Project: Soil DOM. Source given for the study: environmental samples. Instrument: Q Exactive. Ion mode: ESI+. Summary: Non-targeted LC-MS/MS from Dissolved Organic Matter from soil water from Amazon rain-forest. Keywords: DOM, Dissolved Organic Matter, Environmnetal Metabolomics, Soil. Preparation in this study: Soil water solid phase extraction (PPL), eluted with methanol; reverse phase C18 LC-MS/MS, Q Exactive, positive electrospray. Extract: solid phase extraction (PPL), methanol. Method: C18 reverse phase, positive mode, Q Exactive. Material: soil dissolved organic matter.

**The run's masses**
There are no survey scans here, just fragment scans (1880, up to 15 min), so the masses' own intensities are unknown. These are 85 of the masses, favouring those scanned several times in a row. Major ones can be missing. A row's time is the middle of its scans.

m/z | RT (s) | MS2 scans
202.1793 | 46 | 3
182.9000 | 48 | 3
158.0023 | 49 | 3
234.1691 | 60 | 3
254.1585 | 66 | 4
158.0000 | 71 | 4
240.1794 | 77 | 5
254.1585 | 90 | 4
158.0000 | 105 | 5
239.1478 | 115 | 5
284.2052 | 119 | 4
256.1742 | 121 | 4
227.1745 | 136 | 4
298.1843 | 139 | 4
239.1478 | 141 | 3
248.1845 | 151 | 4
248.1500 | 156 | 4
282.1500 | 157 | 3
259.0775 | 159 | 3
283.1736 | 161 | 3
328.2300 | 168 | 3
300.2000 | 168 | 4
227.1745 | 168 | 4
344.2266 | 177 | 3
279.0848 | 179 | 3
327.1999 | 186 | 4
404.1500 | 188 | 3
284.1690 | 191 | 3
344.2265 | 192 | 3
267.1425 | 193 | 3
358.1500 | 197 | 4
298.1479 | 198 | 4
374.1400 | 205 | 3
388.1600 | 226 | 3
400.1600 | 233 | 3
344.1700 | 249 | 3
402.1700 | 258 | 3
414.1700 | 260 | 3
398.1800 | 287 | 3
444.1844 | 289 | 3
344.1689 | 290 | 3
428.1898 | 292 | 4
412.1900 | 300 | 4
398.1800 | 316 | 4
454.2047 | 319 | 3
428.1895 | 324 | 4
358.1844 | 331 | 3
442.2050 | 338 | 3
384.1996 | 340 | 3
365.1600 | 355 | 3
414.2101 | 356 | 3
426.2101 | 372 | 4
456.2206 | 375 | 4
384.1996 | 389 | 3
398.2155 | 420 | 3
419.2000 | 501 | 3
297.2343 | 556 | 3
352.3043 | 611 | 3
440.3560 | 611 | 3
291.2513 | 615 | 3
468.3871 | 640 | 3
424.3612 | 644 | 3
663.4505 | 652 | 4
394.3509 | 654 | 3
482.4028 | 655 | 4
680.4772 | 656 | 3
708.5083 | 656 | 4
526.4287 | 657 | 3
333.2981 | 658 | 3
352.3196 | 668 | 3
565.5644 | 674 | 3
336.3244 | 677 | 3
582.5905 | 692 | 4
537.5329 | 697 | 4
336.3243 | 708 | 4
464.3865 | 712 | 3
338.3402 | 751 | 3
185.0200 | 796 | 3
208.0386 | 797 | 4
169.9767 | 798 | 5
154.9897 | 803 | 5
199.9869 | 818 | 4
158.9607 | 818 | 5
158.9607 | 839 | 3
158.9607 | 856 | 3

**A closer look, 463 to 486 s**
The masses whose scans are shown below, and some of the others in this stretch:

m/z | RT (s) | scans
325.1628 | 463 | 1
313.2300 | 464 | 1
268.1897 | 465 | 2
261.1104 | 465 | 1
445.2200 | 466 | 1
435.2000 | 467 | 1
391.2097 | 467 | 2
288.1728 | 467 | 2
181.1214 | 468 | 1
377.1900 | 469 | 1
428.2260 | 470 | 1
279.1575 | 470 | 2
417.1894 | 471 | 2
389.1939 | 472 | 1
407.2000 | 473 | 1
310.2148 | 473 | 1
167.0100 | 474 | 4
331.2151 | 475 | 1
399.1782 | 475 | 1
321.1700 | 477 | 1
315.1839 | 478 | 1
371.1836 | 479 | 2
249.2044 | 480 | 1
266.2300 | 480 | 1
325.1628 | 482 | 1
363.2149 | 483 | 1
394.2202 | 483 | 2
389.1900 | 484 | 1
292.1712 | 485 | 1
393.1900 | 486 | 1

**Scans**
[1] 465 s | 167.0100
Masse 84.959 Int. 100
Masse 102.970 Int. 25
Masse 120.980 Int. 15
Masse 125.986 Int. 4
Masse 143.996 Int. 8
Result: Likely calcium adduct ion: CaC3H8N2O2Na+.

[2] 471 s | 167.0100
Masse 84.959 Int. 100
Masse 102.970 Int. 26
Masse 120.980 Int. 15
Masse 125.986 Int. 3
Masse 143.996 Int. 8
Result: Likely calcium adduct ion: CaC3H8N2O2Na+.

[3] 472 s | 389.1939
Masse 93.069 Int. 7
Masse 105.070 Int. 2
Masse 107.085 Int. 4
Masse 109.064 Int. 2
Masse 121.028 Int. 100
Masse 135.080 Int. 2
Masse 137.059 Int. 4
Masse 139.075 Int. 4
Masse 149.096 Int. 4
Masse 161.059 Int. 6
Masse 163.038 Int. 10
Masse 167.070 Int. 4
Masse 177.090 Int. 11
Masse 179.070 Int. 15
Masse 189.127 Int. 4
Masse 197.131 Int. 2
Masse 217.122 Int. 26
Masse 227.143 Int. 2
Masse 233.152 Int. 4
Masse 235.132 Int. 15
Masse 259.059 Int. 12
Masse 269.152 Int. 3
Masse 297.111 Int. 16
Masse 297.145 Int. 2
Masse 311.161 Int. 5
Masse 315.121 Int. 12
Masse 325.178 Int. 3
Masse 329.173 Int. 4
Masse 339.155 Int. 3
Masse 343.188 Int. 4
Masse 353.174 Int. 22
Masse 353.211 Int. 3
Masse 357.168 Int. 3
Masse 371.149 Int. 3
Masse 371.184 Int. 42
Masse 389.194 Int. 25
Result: Composition C22H29O6+; not identified further.
Peak assignments:
93.069 C7H9+
107.085 C8H11+
121.028 C7H5O2+
161.059 C10H9O2+
163.038 C9H7O3+
167.070 C9H11O3+
177.090 C11H13O2+
179.070 C10H11O3+
217.122 C14H17O2+
233.152 C15H21O2+
235.132 C14H19O3+
259.059 C14H11O5+
315.121 C18H19O5+
329.173 C20H25O4+
343.188 C21H27O4+
353.174 C22H25O4+
371.184 C22H27O5+
389.194 C22H29O6+ precursor

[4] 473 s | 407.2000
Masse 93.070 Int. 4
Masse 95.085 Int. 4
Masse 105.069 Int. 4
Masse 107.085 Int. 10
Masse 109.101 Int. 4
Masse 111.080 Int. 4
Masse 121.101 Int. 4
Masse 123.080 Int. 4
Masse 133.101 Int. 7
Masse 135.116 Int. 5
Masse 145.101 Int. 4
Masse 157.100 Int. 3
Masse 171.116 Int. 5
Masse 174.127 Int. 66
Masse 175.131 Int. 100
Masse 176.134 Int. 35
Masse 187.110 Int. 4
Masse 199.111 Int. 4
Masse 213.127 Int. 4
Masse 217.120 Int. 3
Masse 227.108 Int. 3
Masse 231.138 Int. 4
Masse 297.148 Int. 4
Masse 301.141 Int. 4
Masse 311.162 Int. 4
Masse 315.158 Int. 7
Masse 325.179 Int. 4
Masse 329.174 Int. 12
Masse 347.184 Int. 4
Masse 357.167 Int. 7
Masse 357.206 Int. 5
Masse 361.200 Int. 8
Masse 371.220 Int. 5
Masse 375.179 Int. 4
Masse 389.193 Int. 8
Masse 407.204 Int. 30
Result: Low-mass fragments fit 174.127 C12H16N+, 133.101 C10H13+, 107.085 C8H11+.

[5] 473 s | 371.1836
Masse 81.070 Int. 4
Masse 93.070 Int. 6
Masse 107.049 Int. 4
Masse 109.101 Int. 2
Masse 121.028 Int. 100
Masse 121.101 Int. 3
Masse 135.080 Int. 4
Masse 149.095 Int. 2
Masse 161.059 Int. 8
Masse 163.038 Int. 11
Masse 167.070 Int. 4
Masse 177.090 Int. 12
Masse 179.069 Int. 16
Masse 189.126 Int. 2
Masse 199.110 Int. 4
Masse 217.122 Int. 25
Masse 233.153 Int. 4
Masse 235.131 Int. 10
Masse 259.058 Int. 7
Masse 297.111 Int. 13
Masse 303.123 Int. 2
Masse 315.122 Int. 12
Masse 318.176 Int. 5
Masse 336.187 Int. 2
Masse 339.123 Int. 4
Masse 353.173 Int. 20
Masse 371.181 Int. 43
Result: Composition C22H27O5+; not identified further.
Peak assignments:
81.070 C6H9+
93.070 C7H9+
121.028 C7H5O2+
135.080 C9H11O+
161.059 C10H9O2+
163.038 C9H7O3+
167.070 C9H11O3+
177.090 C11H13O2+
179.069 C10H11O3+
217.122 C14H17O2+
233.153 C15H21O2+
235.131 C14H19O3+
259.058 C14H11O5+
297.111 C18H17O4+
315.122 C18H19O5+
353.173 C22H25O4+
371.181 C22H27O5+ precursor

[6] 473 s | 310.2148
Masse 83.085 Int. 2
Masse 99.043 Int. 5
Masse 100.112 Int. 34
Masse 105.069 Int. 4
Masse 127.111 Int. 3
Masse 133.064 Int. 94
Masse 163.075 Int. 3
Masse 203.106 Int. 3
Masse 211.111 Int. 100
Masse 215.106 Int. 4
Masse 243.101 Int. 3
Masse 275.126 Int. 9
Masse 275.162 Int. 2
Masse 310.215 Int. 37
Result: Ion C21H28NO+, likely [M+H]+ of C21H27NO; structure open.
Peak assignments:
100.112 C6H14N+
105.069 C8H9+
133.064 C9H9O+
211.111 C15H15O+
310.215 C21H28NO+ precursor

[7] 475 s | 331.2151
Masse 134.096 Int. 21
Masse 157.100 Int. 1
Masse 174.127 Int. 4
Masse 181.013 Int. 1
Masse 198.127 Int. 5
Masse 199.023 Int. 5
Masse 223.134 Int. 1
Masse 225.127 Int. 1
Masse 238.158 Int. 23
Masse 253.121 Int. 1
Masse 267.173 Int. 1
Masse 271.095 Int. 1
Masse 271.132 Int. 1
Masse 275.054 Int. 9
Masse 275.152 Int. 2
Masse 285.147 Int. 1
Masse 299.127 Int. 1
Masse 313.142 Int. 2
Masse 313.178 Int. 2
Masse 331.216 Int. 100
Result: Ion C23H27N2+, likely [M+H]+ of C23H26N2; structure open.
Peak assignments:
134.096 C9H12N+
174.127 C12H16N+
198.127 C14H16N+
238.158 C17H20N+
331.216 C23H27N2+ precursor

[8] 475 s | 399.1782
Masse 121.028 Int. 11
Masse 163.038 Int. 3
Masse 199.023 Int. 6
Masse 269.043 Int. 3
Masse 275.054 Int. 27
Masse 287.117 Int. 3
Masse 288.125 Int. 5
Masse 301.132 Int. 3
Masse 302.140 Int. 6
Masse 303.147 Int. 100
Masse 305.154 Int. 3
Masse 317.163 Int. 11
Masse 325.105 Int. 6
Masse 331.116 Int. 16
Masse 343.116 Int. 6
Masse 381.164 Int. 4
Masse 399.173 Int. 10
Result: Composition C23H27O6+; not identified further. This ion alone may not settle the call.

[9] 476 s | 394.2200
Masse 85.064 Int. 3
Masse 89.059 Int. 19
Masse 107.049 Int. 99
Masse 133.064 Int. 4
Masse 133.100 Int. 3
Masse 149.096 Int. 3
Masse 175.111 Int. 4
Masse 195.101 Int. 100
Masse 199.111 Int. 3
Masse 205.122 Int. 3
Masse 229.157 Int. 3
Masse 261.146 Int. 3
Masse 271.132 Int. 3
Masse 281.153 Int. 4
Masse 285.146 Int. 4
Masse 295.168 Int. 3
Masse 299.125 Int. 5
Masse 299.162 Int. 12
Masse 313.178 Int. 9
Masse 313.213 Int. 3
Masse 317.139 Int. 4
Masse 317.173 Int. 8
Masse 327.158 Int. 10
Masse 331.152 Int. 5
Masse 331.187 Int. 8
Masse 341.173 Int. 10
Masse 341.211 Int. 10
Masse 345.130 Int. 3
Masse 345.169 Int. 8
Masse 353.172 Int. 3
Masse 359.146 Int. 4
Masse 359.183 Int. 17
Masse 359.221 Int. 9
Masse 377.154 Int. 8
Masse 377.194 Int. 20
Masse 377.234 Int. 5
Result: Tentatively OCCOCCOc1ccc(Cc2ccc(OCCOCCO)cc2)cc1 or a related isomer (C21H28O6, [M+NH4]+).
Peak assignments:
107.049 C7H7O+
133.064 C9H9O+
195.101 C11H15O3+
281.153 C19H21O2+
313.178 C20H25O3+
317.173 C19H25O4+
327.158 C20H23O4+
331.152 C19H23O5+
341.173 C21H25O4+
345.169 C20H25O5+
359.183 C21H27O5+
377.194 C21H29O6+
Chance of each structure for C21H28O6 [M+NH4]+:
41% OCCOCCOc1ccc(Cc2ccc(OCCOCCO)cc2)cc1
59% not listed

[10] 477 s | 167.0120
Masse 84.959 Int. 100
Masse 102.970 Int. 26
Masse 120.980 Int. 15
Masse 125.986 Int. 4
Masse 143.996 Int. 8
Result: Reads as inorganic or metal-containing ion.

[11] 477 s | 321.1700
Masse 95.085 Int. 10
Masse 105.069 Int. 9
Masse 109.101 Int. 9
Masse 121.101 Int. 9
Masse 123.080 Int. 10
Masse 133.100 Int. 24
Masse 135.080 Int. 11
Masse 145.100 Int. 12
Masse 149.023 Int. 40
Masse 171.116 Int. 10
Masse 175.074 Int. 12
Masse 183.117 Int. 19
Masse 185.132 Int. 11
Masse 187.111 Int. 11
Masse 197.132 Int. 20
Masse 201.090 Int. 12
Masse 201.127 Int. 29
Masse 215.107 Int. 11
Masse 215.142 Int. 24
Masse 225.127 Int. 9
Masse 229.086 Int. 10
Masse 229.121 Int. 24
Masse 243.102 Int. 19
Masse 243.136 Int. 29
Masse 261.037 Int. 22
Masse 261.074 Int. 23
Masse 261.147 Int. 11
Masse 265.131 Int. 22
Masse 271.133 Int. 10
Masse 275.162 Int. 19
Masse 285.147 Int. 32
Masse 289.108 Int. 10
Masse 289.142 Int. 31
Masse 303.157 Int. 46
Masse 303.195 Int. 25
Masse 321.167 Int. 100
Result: Low-mass fragments fit 171.116 C13H15+, 145.100 C11H13+, 135.080 C9H11O+, 133.100 C10H13+, 123.080 C8H11O+, 121.101 C9H13+, 109.101 C8H13+, 105.069 C8H9+, 95.085 C7H11+.

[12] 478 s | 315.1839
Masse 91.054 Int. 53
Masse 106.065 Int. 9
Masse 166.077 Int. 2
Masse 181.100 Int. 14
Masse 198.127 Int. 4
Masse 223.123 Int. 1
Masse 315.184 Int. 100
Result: Composition C22H23N2+; not identified further. Likely class: Benzene and substituted derivatives.
Peak assignments:
91.054 C7H7+
106.065 C7H8N+
181.100 C14H13+
198.127 C14H16N+
315.184 C22H23N2+ precursor

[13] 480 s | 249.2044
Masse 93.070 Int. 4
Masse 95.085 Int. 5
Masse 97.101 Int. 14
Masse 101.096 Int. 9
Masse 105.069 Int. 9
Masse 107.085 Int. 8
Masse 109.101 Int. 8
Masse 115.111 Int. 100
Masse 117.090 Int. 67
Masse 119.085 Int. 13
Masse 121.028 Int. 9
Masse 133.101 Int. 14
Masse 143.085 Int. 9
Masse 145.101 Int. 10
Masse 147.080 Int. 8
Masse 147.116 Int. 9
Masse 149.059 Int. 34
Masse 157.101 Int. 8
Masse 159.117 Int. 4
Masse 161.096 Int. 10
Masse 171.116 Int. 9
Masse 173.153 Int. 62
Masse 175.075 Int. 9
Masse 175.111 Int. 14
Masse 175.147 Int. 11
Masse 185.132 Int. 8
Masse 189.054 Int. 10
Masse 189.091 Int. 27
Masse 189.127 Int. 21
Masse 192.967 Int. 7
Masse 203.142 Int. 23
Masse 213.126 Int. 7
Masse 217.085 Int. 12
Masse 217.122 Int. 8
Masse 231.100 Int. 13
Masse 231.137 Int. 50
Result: Ion C13H29O4+, likely [M+H]+ of C13H28O4; structure open. Likely class: Organooxygen compounds.
Peak assignments:
93.070 C7H9+
95.085 C7H11+
97.101 C7H13+
101.096 C6H13O+
105.069 C8H9+
107.085 C8H11+
109.101 C8H13+
115.111 C7H15O+
117.090 C6H13O2+
119.085 C9H11+
133.101 C10H13+
147.116 C11H15+
173.153 C10H21O2+

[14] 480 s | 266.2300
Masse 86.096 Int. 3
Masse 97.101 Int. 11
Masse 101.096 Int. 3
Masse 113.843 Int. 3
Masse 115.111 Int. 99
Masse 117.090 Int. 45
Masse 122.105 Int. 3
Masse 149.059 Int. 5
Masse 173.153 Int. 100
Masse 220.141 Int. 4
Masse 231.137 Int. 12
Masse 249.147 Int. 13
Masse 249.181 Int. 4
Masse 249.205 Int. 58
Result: Elutes with scan 13, and the two masses fit one molecule, C13H28O4, as [M+H]+ there and [M+NH4]+ here. Likely Tri(propylene glycol) butyl ether, CCCCOCC(C)OCC(C)OCC(C)O (C13H28O4, [M+NH4]+). Likely class: Organooxygen compounds.
Peak assignments:
97.101 C7H13+
115.111 C7H15O+ from *C(C)COCCCC
117.090 C6H13O2+ from *CC(C)OCC(C)O
173.153 C10H21O2+ from *C(C)COC(C)COCCCC
249.205 C13H29O4+
Chance of each structure for C13H28O4 [M+NH4]+:
70% Tri(propylene glycol) butyl ether, CCCCOCC(C)OCC(C)OCC(C)O
8% 3-[3-(3-butoxypropoxy)propoxy]propan-1-ol, CCCCOCCCOCCCOCCCO
22% not listed

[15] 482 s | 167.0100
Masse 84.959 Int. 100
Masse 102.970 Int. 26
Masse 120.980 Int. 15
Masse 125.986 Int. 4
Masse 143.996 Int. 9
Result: Likely calcium adduct ion: CaC3H8N2O2Na+.

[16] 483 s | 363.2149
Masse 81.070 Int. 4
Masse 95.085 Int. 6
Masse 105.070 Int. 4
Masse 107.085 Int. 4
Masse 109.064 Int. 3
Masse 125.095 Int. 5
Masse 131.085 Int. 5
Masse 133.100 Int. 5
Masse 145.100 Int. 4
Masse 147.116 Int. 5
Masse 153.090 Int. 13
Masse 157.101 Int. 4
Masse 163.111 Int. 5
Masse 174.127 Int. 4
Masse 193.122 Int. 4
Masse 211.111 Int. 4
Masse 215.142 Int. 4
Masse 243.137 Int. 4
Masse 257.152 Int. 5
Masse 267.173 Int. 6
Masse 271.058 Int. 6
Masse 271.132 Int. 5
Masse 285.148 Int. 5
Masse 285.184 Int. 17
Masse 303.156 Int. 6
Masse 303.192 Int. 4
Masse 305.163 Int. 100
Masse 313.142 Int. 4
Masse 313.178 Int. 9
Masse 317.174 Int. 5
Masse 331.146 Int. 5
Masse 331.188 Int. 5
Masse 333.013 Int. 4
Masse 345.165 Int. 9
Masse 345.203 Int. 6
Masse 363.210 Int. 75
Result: Low-mass fragments fit 147.116 C11H15+, 133.100 C10H13+, 95.085 C7H11+.

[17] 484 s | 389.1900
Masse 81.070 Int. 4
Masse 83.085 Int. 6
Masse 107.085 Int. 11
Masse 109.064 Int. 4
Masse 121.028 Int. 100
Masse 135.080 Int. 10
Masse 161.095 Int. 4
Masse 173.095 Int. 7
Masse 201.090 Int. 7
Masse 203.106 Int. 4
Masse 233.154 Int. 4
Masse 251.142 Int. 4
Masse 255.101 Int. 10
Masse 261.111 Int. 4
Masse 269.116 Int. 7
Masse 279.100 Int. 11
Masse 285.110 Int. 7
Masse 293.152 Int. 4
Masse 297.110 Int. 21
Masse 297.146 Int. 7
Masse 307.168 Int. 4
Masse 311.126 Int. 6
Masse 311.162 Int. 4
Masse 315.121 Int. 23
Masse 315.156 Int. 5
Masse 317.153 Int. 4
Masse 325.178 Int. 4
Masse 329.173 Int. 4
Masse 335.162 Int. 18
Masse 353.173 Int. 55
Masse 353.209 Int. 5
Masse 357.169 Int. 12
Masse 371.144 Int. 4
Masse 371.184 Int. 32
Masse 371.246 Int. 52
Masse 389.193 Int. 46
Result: Low-mass fragments fit 135.080 C9H11O+, 107.085 C8H11+, 83.085 C6H11+.

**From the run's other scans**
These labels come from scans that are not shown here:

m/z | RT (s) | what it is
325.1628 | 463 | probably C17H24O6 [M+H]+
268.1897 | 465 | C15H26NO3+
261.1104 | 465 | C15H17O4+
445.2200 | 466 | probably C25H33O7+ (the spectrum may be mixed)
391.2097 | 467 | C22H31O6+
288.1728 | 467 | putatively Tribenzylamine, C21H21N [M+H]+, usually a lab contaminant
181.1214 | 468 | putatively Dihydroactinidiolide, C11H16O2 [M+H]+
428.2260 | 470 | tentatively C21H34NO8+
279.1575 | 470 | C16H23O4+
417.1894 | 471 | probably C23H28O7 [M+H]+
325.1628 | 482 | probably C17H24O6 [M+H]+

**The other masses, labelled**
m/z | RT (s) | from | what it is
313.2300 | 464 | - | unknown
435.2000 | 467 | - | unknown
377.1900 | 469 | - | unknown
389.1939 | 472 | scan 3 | C22H29O6+
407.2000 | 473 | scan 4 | unknown
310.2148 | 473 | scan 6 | probably C21H27NO [M+H]+
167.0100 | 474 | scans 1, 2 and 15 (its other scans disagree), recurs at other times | probably a calcium adduct ion (perhaps background, or a peak's tail)
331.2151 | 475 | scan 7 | probably C23H26N2 [M+H]+
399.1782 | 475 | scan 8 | probably C23H27O6+
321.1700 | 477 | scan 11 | unknown
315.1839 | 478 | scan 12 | C22H23N2+
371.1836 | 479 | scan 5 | C22H27O5+
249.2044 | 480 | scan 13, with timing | probably [M+H]+ of the molecule that gives 266.2300 (likely Tri(propylene glycol) butyl ether), usually a lab contaminant
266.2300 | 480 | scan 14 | likely Tri(propylene glycol) butyl ether, C13H28O4 [M+NH4]+, usually a lab contaminant
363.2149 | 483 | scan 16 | unknown
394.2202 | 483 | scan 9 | tentatively OCCOCCOc1ccc(Cc2ccc(OCCOCCO)cc2)cc1 or an isomer, C21H28O6 [M+NH4]+
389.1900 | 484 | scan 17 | unknown
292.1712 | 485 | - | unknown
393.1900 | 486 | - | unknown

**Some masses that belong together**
- At 480 s, 2 masses probably come from one molecule, likely Tri(propylene glycol) butyl ether (C13H28O4), usually a lab contaminant: 266.2300 [M+NH4]+ and 249.2044 [M+H]+.